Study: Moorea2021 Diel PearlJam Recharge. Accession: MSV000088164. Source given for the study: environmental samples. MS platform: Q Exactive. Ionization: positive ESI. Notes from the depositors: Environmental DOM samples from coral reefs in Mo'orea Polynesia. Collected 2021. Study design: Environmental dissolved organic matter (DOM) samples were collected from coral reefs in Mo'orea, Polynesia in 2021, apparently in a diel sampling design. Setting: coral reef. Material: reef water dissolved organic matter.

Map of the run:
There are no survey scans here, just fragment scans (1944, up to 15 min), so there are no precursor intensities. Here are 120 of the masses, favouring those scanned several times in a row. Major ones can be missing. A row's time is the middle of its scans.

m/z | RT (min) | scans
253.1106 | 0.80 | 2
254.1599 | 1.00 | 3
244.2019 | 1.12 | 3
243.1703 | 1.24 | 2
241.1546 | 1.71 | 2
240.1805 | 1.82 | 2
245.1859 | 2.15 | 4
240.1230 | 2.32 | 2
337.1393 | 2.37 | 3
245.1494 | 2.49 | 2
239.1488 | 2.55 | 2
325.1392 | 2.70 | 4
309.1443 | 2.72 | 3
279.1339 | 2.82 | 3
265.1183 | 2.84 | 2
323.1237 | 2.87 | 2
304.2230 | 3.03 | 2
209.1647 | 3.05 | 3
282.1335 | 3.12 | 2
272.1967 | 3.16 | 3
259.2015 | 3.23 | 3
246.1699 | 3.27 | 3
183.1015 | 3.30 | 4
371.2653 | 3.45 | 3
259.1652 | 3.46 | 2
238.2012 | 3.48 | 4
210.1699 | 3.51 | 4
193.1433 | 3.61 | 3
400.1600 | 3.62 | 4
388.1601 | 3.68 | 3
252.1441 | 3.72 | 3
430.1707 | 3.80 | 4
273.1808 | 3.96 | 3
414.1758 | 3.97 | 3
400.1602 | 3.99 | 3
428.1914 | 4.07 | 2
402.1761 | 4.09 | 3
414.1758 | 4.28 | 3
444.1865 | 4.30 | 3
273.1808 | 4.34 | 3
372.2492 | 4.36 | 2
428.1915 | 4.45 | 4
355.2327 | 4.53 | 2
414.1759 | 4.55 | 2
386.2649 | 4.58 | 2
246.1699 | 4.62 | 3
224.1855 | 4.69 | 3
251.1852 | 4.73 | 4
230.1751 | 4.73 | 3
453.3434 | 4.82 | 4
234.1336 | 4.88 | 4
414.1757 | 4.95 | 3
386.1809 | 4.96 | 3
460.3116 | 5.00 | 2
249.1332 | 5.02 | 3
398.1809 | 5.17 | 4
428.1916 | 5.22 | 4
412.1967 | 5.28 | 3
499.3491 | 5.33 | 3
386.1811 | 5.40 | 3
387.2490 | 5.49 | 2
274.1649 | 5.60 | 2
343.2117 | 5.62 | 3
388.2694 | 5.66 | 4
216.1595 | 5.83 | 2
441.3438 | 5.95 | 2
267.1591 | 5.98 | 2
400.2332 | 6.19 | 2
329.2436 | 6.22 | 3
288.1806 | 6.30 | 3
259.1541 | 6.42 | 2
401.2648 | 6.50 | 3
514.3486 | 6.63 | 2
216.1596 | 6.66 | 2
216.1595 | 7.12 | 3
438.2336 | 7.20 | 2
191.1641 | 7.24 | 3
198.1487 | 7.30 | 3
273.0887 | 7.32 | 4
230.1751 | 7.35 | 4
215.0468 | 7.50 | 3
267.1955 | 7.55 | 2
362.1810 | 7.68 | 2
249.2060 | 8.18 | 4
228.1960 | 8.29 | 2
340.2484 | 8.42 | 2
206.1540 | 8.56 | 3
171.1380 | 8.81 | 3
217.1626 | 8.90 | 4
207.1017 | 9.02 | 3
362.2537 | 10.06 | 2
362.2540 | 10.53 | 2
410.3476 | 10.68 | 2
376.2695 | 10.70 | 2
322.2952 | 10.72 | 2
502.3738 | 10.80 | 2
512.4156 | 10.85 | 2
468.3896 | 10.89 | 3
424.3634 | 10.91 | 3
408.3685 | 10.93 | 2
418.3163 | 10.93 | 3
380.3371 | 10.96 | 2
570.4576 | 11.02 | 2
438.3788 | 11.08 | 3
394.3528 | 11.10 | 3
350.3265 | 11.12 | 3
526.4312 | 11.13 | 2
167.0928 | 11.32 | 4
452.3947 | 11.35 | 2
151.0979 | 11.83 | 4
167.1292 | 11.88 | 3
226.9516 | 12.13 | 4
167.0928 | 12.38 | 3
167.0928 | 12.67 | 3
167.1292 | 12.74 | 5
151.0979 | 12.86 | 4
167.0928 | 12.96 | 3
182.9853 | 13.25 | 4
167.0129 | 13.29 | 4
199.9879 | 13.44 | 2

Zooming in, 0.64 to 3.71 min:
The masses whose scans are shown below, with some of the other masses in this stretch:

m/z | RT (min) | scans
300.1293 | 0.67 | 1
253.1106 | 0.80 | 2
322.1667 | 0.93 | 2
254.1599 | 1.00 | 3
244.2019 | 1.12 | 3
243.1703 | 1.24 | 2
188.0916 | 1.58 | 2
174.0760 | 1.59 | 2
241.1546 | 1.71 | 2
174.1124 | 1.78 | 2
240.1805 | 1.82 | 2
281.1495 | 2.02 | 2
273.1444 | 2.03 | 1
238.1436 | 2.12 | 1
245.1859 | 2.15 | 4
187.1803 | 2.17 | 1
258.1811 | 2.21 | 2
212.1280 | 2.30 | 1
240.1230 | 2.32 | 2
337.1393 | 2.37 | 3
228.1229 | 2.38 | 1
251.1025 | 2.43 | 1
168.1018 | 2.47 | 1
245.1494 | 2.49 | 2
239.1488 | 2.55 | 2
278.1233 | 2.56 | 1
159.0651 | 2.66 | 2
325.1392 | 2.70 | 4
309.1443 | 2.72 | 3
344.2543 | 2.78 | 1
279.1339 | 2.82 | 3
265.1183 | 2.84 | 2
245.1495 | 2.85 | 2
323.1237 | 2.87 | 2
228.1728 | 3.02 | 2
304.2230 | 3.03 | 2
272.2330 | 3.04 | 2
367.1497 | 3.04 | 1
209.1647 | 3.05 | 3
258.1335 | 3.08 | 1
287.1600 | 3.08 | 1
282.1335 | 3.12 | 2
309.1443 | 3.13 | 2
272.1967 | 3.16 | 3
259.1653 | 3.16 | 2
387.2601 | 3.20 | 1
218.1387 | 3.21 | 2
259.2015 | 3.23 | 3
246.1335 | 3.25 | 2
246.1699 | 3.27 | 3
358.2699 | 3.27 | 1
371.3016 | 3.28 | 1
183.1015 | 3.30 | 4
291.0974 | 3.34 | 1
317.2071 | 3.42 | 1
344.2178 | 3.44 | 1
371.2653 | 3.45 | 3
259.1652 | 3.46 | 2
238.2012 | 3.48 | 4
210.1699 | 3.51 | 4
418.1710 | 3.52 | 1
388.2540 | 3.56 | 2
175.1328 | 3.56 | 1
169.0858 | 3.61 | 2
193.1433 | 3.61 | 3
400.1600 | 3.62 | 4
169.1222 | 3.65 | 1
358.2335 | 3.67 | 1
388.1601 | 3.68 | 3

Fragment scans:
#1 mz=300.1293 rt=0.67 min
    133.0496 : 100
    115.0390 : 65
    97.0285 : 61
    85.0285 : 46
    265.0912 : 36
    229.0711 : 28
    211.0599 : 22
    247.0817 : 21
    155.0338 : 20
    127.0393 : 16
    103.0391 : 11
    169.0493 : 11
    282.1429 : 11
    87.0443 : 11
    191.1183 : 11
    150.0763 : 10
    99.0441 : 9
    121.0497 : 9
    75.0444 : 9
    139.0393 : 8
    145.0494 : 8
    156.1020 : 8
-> Likely formula C10H18O9 ([M+NH4]+, ion C10H22NO9+). Estimated probability 0.90.
Assigned peaks: 265.0912 = C10H17O8+; 247.0817 = C10H15O7+; 229.0711 = C10H13O6+; 211.0599 = C10H11O5+; 169.0493 = C8H9O4+; 156.1020 = C8H14NO2+; 155.0338 = C7H7O4+; 150.0763 = C5H12NO4+; 145.0494 = C6H9O4+; 139.0393 = C7H7O3+; 133.0496 = C5H9O4+; 127.0393 = C6H7O3+; 121.0497 = C4H9O4+; 115.0390 = C5H7O3+; 103.0391 = C4H7O3+; 99.0441 = C5H7O2+; 97.0285 = C5H5O2+; 87.0443 = C4H7O2+; 85.0285 = C4H5O2+; 75.0444 = C3H7O2+

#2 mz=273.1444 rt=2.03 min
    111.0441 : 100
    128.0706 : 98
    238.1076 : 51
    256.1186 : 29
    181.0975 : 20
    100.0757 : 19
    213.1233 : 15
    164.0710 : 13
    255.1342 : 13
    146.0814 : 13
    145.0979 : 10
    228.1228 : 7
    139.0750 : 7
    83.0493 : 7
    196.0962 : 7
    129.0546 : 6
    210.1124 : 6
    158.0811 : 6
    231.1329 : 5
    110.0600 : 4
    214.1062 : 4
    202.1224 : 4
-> Likely formula C12H20N2O5 ([M+H]+, ion C12H21N2O5+). Estimated probability 0.89.
Assigned peaks: 256.1186 = C12H18NO5+; 255.1342 = C12H19N2O4+; 238.1076 = C12H16NO4+; 228.1228 = C11H18NO4+; 213.1233 = C10H17N2O3+; 210.1124 = C11H16NO3+; 196.0962 = C10H14NO3+; 181.0975 = C9H13N2O2+; 164.0710 = C9H10NO2+; 158.0811 = C7H12NO3+; 146.0814 = C6H12NO3+; 145.0979 = C6H13N2O2+; 139.0750 = C8H11O2+; 129.0546 = C6H9O3+; 128.0706 = C6H10NO2+; 111.0441 = C6H7O2+; 110.0600 = C6H8NO+; 100.0757 = C5H10NO+; 83.0493 = C5H7O+

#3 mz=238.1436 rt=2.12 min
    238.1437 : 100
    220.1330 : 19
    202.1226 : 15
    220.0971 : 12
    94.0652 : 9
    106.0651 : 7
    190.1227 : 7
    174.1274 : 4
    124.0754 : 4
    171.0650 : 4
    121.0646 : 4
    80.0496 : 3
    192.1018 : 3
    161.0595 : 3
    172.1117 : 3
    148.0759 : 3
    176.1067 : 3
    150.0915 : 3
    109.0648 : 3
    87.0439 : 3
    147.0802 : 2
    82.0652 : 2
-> Ion formula C13H20NO3+; adduct and structure open. Estimated probability 1.00.
Assigned peaks: 238.1437 = precursor; 220.1330 = C13H18NO2+; 202.1226 = C13H16NO+; 192.1018 = C11H14NO2+; 190.1227 = C12H16NO+; 176.1067 = C11H14NO+; 174.1274 = C12H16N+; 172.1117 = C12H14N+; 161.0595 = C10H9O2+; 150.0915 = C9H12NO+; 148.0759 = C9H10NO+; 147.0802 = C10H11O+; 124.0754 = C7H10NO+; 121.0646 = C8H9O+; 109.0648 = C7H9O+; 106.0651 = C7H8N+; 94.0652 = C6H8N+; 87.0439 = C4H7O2+; 82.0652 = C5H8N+; 80.0496 = C5H6N+

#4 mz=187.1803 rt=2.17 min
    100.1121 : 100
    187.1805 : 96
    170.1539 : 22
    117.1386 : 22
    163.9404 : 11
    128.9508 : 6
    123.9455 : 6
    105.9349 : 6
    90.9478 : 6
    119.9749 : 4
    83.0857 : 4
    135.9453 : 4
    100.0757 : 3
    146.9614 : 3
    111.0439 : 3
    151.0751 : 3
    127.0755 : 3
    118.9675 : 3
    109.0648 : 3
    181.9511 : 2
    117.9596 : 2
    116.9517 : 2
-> Likely formula C10H22N2O ([M+H]+, ion C10H23N2O+). Estimated probability 0.97.
Ranked candidates for C10H22N2O [M+H]+: N-(6-aminohexyl)butanamide, CCCC(=O)NCCCCCCN (in silico) (0.17); not listed (0.83)
Assigned peaks: 187.1805 = precursor; 170.1539 = C10H20NO+; 117.1386 = C6H17N2+; 100.1121 = C6H14N+

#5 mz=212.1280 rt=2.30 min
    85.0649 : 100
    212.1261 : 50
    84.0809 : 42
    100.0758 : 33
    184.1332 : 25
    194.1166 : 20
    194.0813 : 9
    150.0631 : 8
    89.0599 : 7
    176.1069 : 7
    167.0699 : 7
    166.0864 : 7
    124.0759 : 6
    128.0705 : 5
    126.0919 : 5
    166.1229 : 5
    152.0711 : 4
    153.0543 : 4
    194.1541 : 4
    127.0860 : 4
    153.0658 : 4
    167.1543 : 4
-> Ion formula C11H18NO3+; adduct and structure open. Estimated probability 1.00.
Assigned peaks: 212.1261 = precursor; 184.1332 = C10H18NO2+; 176.1069 = C11H14NO+; 167.0699 = C9H11O3+; 166.1229 = C10H16NO+; 166.0864 = C9H12NO2+; 153.0543 = C8H9O3+; 152.0711 = C8H10NO2+; 128.0705 = C6H10NO2+; 126.0919 = C7H12NO+; 124.0759 = C7H10NO+; 100.0758 = C5H10NO+; 85.0649 = C5H9O+; 84.0809 = C5H10N+

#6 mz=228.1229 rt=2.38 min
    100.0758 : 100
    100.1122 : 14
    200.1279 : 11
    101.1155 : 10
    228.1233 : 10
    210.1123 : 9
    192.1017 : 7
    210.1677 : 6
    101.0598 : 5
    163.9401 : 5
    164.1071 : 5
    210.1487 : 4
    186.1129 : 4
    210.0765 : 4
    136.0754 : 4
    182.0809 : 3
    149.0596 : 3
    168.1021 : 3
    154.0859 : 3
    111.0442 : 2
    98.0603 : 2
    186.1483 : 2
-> Ion formula C11H18NO4+; adduct and structure open. Estimated probability 1.00.
Assigned peaks: 228.1233 = precursor; 210.1123 = C11H16NO3+; 200.1279 = C10H18NO3+; 192.1017 = C11H14NO2+; 164.1071 = C10H14NO+; 101.0598 = C5H9O2+; 100.1122 = C6H14N+; 100.0758 = C5H10NO+

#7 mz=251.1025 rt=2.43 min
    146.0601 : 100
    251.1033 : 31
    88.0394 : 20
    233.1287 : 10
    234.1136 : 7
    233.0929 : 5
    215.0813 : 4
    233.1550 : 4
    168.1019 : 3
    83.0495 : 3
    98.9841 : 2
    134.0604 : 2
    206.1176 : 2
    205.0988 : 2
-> Likely formula C12H14N2O4 ([M+H]+, ion C12H15N2O4+). Estimated probability 0.78.
Ranked candidates for C12H14N2O4 [M+H]+: COC(=O)C(N)CC1(O)C(=O)Nc2ccccc21 (in silico) (0.10); not listed (0.90)
Assigned peaks: 251.1033 = precursor; 233.0929 = C12H13N2O3+; 215.0813 = C12H11N2O2+; 146.0601 = C9H8NO+; 88.0394 = C3H6NO2+

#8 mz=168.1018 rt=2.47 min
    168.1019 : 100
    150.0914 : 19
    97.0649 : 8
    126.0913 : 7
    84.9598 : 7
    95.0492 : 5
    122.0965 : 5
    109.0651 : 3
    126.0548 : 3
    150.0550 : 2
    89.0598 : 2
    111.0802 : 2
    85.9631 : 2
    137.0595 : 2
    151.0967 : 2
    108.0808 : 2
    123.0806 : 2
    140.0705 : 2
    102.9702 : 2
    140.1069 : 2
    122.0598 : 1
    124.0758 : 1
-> Ion formula C9H14NO2+; adduct and structure open. Estimated probability 1.00.
Assigned peaks: 168.1019 = precursor; 150.0914 = C9H12NO+; 140.1069 = C8H14NO+; 140.0705 = C7H10NO2+; 137.0595 = C8H9O2+; 126.0913 = C7H12NO+; 126.0548 = C6H8NO2+; 124.0758 = C7H10NO+; 123.0806 = C8H11O+; 122.0965 = C8H12N+; 122.0598 = C7H8NO+; 111.0802 = C7H11O+; 109.0651 = C7H9O+; 108.0808 = C7H10N+; 97.0649 = C6H9O+; 95.0492 = C6H7O+

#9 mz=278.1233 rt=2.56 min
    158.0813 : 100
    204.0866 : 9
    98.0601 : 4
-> Likely formula C11H19NO7 ([M+H]+, ion C11H20NO7+). Estimated probability 0.97. Class: Carboxylic acids and derivatives.
Assigned peaks: 204.0866 = C8H14NO5+; 158.0813 = C7H12NO3+

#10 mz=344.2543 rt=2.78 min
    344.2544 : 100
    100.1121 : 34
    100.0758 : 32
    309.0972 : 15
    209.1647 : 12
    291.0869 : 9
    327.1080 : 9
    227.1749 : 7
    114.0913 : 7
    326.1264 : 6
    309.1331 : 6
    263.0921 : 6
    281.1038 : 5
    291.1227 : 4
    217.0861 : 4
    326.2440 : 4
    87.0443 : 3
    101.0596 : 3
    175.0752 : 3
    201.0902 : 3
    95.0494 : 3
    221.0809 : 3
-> Likely formula C17H33N3O4 ([M+H]+, ion C17H34N3O4+). Estimated probability 0.96.
Assigned peaks: 344.2544 = precursor; 326.2440 = C17H32N3O3+; 227.1749 = C12H23N2O2+; 209.1647 = C12H21N2O+; 175.0752 = C11H11O2+; 114.0913 = C6H12NO+; 101.0596 = C5H9O2+; 100.1121 = C6H14N+; 100.0758 = C5H10NO+; 95.0494 = C6H7O+; 87.0443 = C4H7O2+

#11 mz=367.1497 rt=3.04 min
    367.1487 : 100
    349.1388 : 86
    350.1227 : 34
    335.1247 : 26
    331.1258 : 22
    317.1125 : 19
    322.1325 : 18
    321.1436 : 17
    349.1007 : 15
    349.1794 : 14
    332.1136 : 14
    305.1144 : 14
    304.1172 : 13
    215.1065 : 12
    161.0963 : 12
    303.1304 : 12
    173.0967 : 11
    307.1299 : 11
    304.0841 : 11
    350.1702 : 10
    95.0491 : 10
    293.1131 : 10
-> Likely formula C17H22N2O7 ([M+H]+, ion C17H23N2O7+). Estimated probability 0.79.
Assigned peaks: 367.1487 = precursor; 350.1227 = C17H20NO7+; 349.1388 = C17H21N2O6+; 335.1247 = C16H19N2O6+; 332.1136 = C17H18NO6+; 317.1125 = C16H17N2O5+; 307.1299 = C15H19N2O5+; 305.1144 = C15H17N2O5+; 304.1172 = C16H18NO5+; 293.1131 = C14H17N2O5+; 215.1065 = C14H15O2+; 173.0967 = C12H13O+; 161.0963 = C11H13O+; 95.0491 = C6H7O+

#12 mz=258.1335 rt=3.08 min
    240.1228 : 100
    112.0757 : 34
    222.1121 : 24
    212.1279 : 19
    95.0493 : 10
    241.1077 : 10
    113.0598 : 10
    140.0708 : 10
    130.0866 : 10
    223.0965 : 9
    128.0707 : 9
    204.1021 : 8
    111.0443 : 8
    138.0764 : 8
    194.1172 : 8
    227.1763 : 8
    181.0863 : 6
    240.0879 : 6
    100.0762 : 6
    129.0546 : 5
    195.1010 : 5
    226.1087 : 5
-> Ion formula C12H20NO5+; adduct and structure open. Estimated probability 1.00.
Assigned peaks: 241.1077 = C12H17O5+; 240.1228 = C12H18NO4+; 223.0965 = C12H15O4+; 222.1121 = C12H16NO3+; 212.1279 = C11H18NO3+; 204.1021 = C12H14NO2+; 195.1010 = C11H15O3+; 194.1172 = C11H16NO2+; 181.0863 = C10H13O3+; 140.0708 = C7H10NO2+; 138.0764 = C4H12NO4+; 130.0866 = C6H12NO2+; 129.0546 = C6H9O3+; 128.0707 = C6H10NO2+; 113.0598 = C6H9O2+; 112.0757 = C6H10NO+; 111.0443 = C6H7O2+; 100.0762 = C5H10NO+; 95.0493 = C6H7O+

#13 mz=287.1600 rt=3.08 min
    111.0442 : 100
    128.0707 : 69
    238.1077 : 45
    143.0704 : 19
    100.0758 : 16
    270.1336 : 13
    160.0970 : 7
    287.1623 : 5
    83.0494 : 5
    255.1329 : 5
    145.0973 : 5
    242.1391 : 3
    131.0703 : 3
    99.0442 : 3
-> Tentative composition C13H23N2O5+. Estimated probability 0.85.
Assigned peaks: 287.1623 = precursor; 270.1336 = C13H20NO5+; 238.1077 = C12H16NO4+; 160.0970 = C7H14NO3+; 145.0973 = C6H13N2O2+; 143.0704 = C7H11O3+; 128.0707 = C6H10NO2+; 111.0442 = C6H7O2+; 100.0758 = C5H10NO+; 83.0494 = C5H7O+

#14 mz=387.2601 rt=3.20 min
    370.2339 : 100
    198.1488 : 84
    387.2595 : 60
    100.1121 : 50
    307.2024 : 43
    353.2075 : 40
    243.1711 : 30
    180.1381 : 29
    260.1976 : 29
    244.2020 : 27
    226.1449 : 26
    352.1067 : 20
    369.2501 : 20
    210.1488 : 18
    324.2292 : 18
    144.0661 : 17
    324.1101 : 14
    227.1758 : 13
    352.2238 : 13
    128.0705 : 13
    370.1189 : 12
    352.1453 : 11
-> Likely formula C18H34N4O5 ([M+H]+, ion C18H35N4O5+). Estimated probability 0.87.
Assigned peaks: 387.2595 = precursor; 370.2339 = C18H32N3O5+; 369.2501 = C18H33N4O4+; 352.2238 = C18H30N3O4+; 324.2292 = C17H30N3O3+; 307.2024 = C17H27N2O3+; 260.1976 = C12H26N3O3+; 244.2020 = C12H26N3O2+; 243.1711 = C12H23N2O3+; 227.1758 = C12H23N2O2+; 226.1449 = C12H20NO3+; 210.1488 = C12H20NO2+; 198.1488 = C11H20NO2+; 180.1381 = C11H18NO+; 144.0661 = C6H10NO3+; 128.0705 = C6H10NO2+; 100.1121 = C6H14N+

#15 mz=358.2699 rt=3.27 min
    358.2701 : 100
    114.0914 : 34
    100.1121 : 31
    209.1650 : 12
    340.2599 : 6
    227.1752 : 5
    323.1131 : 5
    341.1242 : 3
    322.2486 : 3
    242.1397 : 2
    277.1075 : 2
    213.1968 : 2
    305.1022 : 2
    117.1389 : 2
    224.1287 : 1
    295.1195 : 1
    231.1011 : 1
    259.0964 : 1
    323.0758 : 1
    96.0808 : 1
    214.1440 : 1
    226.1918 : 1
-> Likely formula C18H35N3O4 ([M+H]+, ion C18H36N3O4+). Estimated probability 0.97. Class: Fatty Acyls.
Ranked candidates for C18H35N3O4 [M+H]+: 6-[6-(6-aminohexanoylamino)hexanoylamino]hexanoic acid, NCCCCCC(=O)NCCCCCC(=O)NCCCCCC(=O)O (0.06); NCCCCCCNC(=O)CCCCC(=O)NCCCCCC(=O)O (in silico) (0.05); not listed (0.89)
Assigned peaks: 358.2701 = precursor; 340.2599 = C18H34N3O3+; 322.2486 = C18H32N3O2+; 242.1397 = C12H20NO4+; 227.1752 = C12H23N2O2+; 213.1968 = C12H25N2O+; 209.1650 = C12H21N2O+; 117.1389 = C6H17N2+; 114.0914 = C6H12NO+; 100.1121 = C6H14N+

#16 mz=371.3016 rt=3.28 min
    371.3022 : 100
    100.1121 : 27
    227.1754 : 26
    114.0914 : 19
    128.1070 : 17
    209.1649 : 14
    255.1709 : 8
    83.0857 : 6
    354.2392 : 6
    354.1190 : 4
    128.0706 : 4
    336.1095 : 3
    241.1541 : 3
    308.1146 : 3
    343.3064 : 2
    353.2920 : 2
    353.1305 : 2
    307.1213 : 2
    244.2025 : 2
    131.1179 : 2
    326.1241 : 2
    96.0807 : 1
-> Likely formula C19H38N4O3 ([M+H]+, ion C19H39N4O3+). Estimated probability 0.95.
Assigned peaks: 371.3022 = precursor; 353.2920 = C19H37N4O2+; 343.3064 = C18H39N4O2+; 255.1709 = C13H23N2O3+; 244.2025 = C12H26N3O2+; 241.1541 = C12H21N2O3+; 227.1754 = C12H23N2O2+; 209.1649 = C12H21N2O+; 131.1179 = C6H15N2O+; 128.1070 = C7H14NO+; 128.0706 = C6H10NO2+; 114.0914 = C6H12NO+; 100.1121 = C6H14N+; 96.0807 = C6H10N+; 83.0857 = C6H11+

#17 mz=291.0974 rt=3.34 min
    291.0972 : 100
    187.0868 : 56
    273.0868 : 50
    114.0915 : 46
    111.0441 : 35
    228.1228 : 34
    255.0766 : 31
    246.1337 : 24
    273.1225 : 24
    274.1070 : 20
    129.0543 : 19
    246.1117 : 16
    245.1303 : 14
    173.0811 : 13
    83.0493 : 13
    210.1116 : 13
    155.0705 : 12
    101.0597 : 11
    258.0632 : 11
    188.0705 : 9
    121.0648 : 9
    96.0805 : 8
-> Tentative composition C14H15N2O5+. Estimated probability 0.52.
Assigned peaks: 291.0972 = precursor; 273.0868 = C14H13N2O4+; 258.0632 = C13H10N2O4+•; 255.0766 = C14H11N2O3+; 188.0705 = C11H10NO2+; 187.0868 = C11H11N2O+; 155.0705 = C8H11O3+; 129.0543 = C6H9O3+; 121.0648 = C8H9O+; 111.0441 = C6H7O2+; 101.0597 = C5H9O2+; 96.0805 = C6H10N+; 83.0493 = C5H7O+

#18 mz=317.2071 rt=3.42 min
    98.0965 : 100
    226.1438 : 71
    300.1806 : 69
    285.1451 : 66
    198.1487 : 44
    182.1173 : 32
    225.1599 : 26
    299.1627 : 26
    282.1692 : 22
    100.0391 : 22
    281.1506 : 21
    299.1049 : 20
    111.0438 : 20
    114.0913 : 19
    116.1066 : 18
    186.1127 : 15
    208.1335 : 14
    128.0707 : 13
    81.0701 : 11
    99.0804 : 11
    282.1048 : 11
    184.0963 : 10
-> Ion formula C15H29N2O5+; adduct and structure open. Estimated probability 0.97.
Assigned peaks: 300.1806 = C15H26NO5+; 226.1438 = C12H20NO3+; 225.1599 = C12H21N2O2+; 208.1335 = C12H18NO2+; 198.1487 = C11H20NO2+; 186.1127 = C9H16NO3+; 184.0963 = C9H14NO3+; 182.1173 = C10H16NO2+; 128.0707 = C6H10NO2+; 116.1066 = C6H14NO+; 114.0913 = C6H12NO+; 111.0438 = C6H7O2+; 100.0391 = C4H6NO2+; 99.0804 = C6H11O+; 98.0965 = C6H12N+; 81.0701 = C6H9+

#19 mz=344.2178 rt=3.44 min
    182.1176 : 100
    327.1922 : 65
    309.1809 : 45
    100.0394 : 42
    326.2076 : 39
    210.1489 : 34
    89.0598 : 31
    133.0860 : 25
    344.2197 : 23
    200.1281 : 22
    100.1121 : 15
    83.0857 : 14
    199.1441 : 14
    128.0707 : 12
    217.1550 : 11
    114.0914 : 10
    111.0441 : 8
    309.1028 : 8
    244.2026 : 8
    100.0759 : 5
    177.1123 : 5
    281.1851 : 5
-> Likely formula C16H29N3O5 ([M+H]+, ion C16H30N3O5+). Estimated probability 0.94.
Assigned peaks: 344.2197 = precursor; 327.1922 = C16H27N2O5+; 326.2076 = C16H28N3O4+; 309.1809 = C16H25N2O4+; 244.2026 = C12H26N3O2+; 217.1550 = C10H21N2O3+; 210.1489 = C12H20NO2+; 200.1281 = C10H18NO3+; 199.1441 = C10H19N2O2+; 182.1176 = C10H16NO2+; 177.1123 = C8H17O4+; 133.0860 = C6H13O3+; 128.0707 = C6H10NO2+; 114.0914 = C6H12NO+; 111.0441 = C6H7O2+; 100.1121 = C6H14N+; 100.0759 = C5H10NO+; 100.0394 = C4H6NO2+; 89.0598 = C4H9O2+; 83.0857 = C6H11+

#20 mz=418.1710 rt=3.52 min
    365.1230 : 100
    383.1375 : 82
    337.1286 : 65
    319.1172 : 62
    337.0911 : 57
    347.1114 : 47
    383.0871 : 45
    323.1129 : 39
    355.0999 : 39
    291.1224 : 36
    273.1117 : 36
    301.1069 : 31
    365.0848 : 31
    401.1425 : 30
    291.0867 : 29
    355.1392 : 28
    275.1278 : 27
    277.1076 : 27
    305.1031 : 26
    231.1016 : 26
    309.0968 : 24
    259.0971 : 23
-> Likely formula C18H24O10 ([M+NH4]+, ion C18H28NO10+). Estimated probability 0.95.
Assigned peaks: 365.1230 = C18H21O8+; 355.1392 = C17H23O8+; 337.1286 = C17H21O7+; 337.0911 = C16H17O8+; 323.1129 = C16H19O7+; 319.1172 = C17H19O6+; 309.0968 = C15H17O7+; 305.1031 = C16H17O6+; 301.1069 = C17H17O5+; 291.1224 = C16H19O5+; 291.0867 = C15H15O6+; 277.1076 = C15H17O5+; 275.1278 = C16H19O4+; 273.1117 = C16H17O4+; 259.0971 = C15H15O4+

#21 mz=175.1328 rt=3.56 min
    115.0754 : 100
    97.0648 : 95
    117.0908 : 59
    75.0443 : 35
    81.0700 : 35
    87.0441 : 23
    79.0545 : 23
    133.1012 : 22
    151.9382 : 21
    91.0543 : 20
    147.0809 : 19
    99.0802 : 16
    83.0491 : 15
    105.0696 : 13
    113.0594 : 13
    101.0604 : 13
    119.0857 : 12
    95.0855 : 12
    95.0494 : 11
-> Likely formula C9H18O3 ([M+H]+, ion C9H19O3+). Estimated probability 0.88.
Assigned peaks: 117.0908 = C6H13O2+; 115.0754 = C6H11O2+; 113.0594 = C6H9O2+; 105.0696 = C8H9+; 101.0604 = C5H9O2+; 99.0802 = C6H11O+; 97.0648 = C6H9O+; 95.0855 = C7H11+; 95.0494 = C6H7O+; 91.0543 = C7H7+; 87.0441 = C4H7O2+; 83.0491 = C5H7O+; 81.0700 = C6H9+; 79.0545 = C6H7+; 75.0443 = C3H7O2+

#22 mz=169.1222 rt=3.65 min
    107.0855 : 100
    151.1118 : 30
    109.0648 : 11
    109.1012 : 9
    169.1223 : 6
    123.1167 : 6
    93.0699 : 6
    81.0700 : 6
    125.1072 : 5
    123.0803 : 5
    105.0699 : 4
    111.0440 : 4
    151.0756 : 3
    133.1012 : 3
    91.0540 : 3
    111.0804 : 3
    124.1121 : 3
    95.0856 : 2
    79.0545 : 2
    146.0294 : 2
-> Ion formula C10H17O2+; adduct and structure open. Estimated probability 1.00.
Assigned peaks: 169.1223 = precursor; 151.1118 = C10H15O+; 123.1167 = C9H15+; 123.0803 = C8H11O+; 109.1012 = C8H13+; 109.0648 = C7H9O+; 107.0855 = C8H11+; 105.0699 = C8H9+; 93.0699 = C7H9+; 81.0700 = C6H9+

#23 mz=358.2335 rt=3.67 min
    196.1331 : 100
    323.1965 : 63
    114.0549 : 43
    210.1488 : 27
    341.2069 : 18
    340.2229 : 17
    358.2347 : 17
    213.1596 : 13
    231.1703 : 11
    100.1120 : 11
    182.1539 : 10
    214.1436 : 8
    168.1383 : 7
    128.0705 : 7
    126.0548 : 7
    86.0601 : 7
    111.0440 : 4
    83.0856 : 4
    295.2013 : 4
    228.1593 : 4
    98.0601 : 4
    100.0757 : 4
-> Likely formula C17H31N3O5 ([M+H]+, ion C17H32N3O5+). Estimated probability 0.95.
Assigned peaks: 358.2347 = precursor; 341.2069 = C17H29N2O5+; 340.2229 = C17H30N3O4+; 323.1965 = C17H27N2O4+; 231.1703 = C11H23N2O3+; 214.1436 = C11H20NO3+; 213.1596 = C11H21N2O2+; 210.1488 = C12H20NO2+; 196.1331 = C11H18NO2+; 182.1539 = C11H20NO+; 168.1383 = C10H18NO+; 128.0705 = C6H10NO2+; 126.0548 = C6H8NO2+; 114.0549 = C5H8NO2+; 111.0440 = C6H7O2+; 100.1120 = C6H14N+; 86.0601 = C4H8NO+

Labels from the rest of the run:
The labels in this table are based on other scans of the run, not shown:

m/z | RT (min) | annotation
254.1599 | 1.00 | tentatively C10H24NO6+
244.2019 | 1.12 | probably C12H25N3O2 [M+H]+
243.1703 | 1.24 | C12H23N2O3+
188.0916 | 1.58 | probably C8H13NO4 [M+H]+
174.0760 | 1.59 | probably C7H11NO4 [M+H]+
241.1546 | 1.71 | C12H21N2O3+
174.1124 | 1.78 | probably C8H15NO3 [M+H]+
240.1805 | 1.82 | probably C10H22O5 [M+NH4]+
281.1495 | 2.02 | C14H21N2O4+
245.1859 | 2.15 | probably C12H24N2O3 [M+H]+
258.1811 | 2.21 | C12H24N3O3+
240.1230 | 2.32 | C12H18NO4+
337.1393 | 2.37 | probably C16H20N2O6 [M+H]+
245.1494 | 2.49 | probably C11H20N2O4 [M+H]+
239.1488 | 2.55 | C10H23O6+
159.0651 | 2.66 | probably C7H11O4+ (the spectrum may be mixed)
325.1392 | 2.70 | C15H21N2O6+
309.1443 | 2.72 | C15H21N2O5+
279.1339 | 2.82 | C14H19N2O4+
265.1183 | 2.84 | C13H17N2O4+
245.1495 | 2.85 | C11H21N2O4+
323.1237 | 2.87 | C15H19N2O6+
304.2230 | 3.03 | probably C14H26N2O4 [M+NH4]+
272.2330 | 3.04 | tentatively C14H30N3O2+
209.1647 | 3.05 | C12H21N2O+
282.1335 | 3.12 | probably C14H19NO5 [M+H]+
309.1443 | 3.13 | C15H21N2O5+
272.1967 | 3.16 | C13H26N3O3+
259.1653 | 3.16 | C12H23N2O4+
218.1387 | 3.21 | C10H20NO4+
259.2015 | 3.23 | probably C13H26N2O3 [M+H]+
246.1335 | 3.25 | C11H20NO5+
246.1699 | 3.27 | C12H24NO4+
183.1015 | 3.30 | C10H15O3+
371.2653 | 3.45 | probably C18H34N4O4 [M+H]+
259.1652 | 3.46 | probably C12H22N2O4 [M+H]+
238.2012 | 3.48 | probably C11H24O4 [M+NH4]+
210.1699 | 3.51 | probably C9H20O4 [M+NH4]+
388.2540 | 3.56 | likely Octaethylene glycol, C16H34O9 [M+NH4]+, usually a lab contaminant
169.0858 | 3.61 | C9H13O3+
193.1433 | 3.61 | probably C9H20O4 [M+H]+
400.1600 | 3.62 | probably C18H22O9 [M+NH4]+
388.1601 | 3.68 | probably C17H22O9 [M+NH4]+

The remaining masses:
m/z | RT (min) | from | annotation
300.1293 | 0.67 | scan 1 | probably C10H18O9 [M+NH4]+
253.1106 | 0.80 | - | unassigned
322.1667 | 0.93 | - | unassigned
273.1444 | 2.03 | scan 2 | probably C12H20N2O5 [M+H]+
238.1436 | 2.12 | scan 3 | C13H20NO3+
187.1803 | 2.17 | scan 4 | probably C10H22N2O [M+H]+
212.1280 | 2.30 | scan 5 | C11H18NO3+
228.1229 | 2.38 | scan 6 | C11H18NO4+
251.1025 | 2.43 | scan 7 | probably C12H14N2O4 [M+H]+
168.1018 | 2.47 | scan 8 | C9H14NO2+
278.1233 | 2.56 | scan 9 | probably C11H19NO7 [M+H]+
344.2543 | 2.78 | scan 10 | probably C17H33N3O4 [M+H]+
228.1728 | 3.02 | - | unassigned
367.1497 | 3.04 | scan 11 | probably C17H22N2O7 [M+H]+
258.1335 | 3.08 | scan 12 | C12H20NO5+
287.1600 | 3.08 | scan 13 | tentatively C13H23N2O5+
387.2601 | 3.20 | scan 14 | probably C18H34N4O5 [M+H]+
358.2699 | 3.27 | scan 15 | probably C18H35N3O4 [M+H]+
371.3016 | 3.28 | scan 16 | probably C19H38N4O3 [M+H]+
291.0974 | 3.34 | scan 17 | tentatively C14H15N2O5+
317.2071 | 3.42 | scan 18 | C15H29N2O5+
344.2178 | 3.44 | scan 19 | probably C16H29N3O5 [M+H]+
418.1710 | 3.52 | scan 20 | probably C18H24O10 [M+NH4]+
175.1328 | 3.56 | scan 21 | probably C9H18O3 [M+H]+
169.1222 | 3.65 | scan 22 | C10H17O2+
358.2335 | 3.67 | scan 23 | probably C17H31N3O5 [M+H]+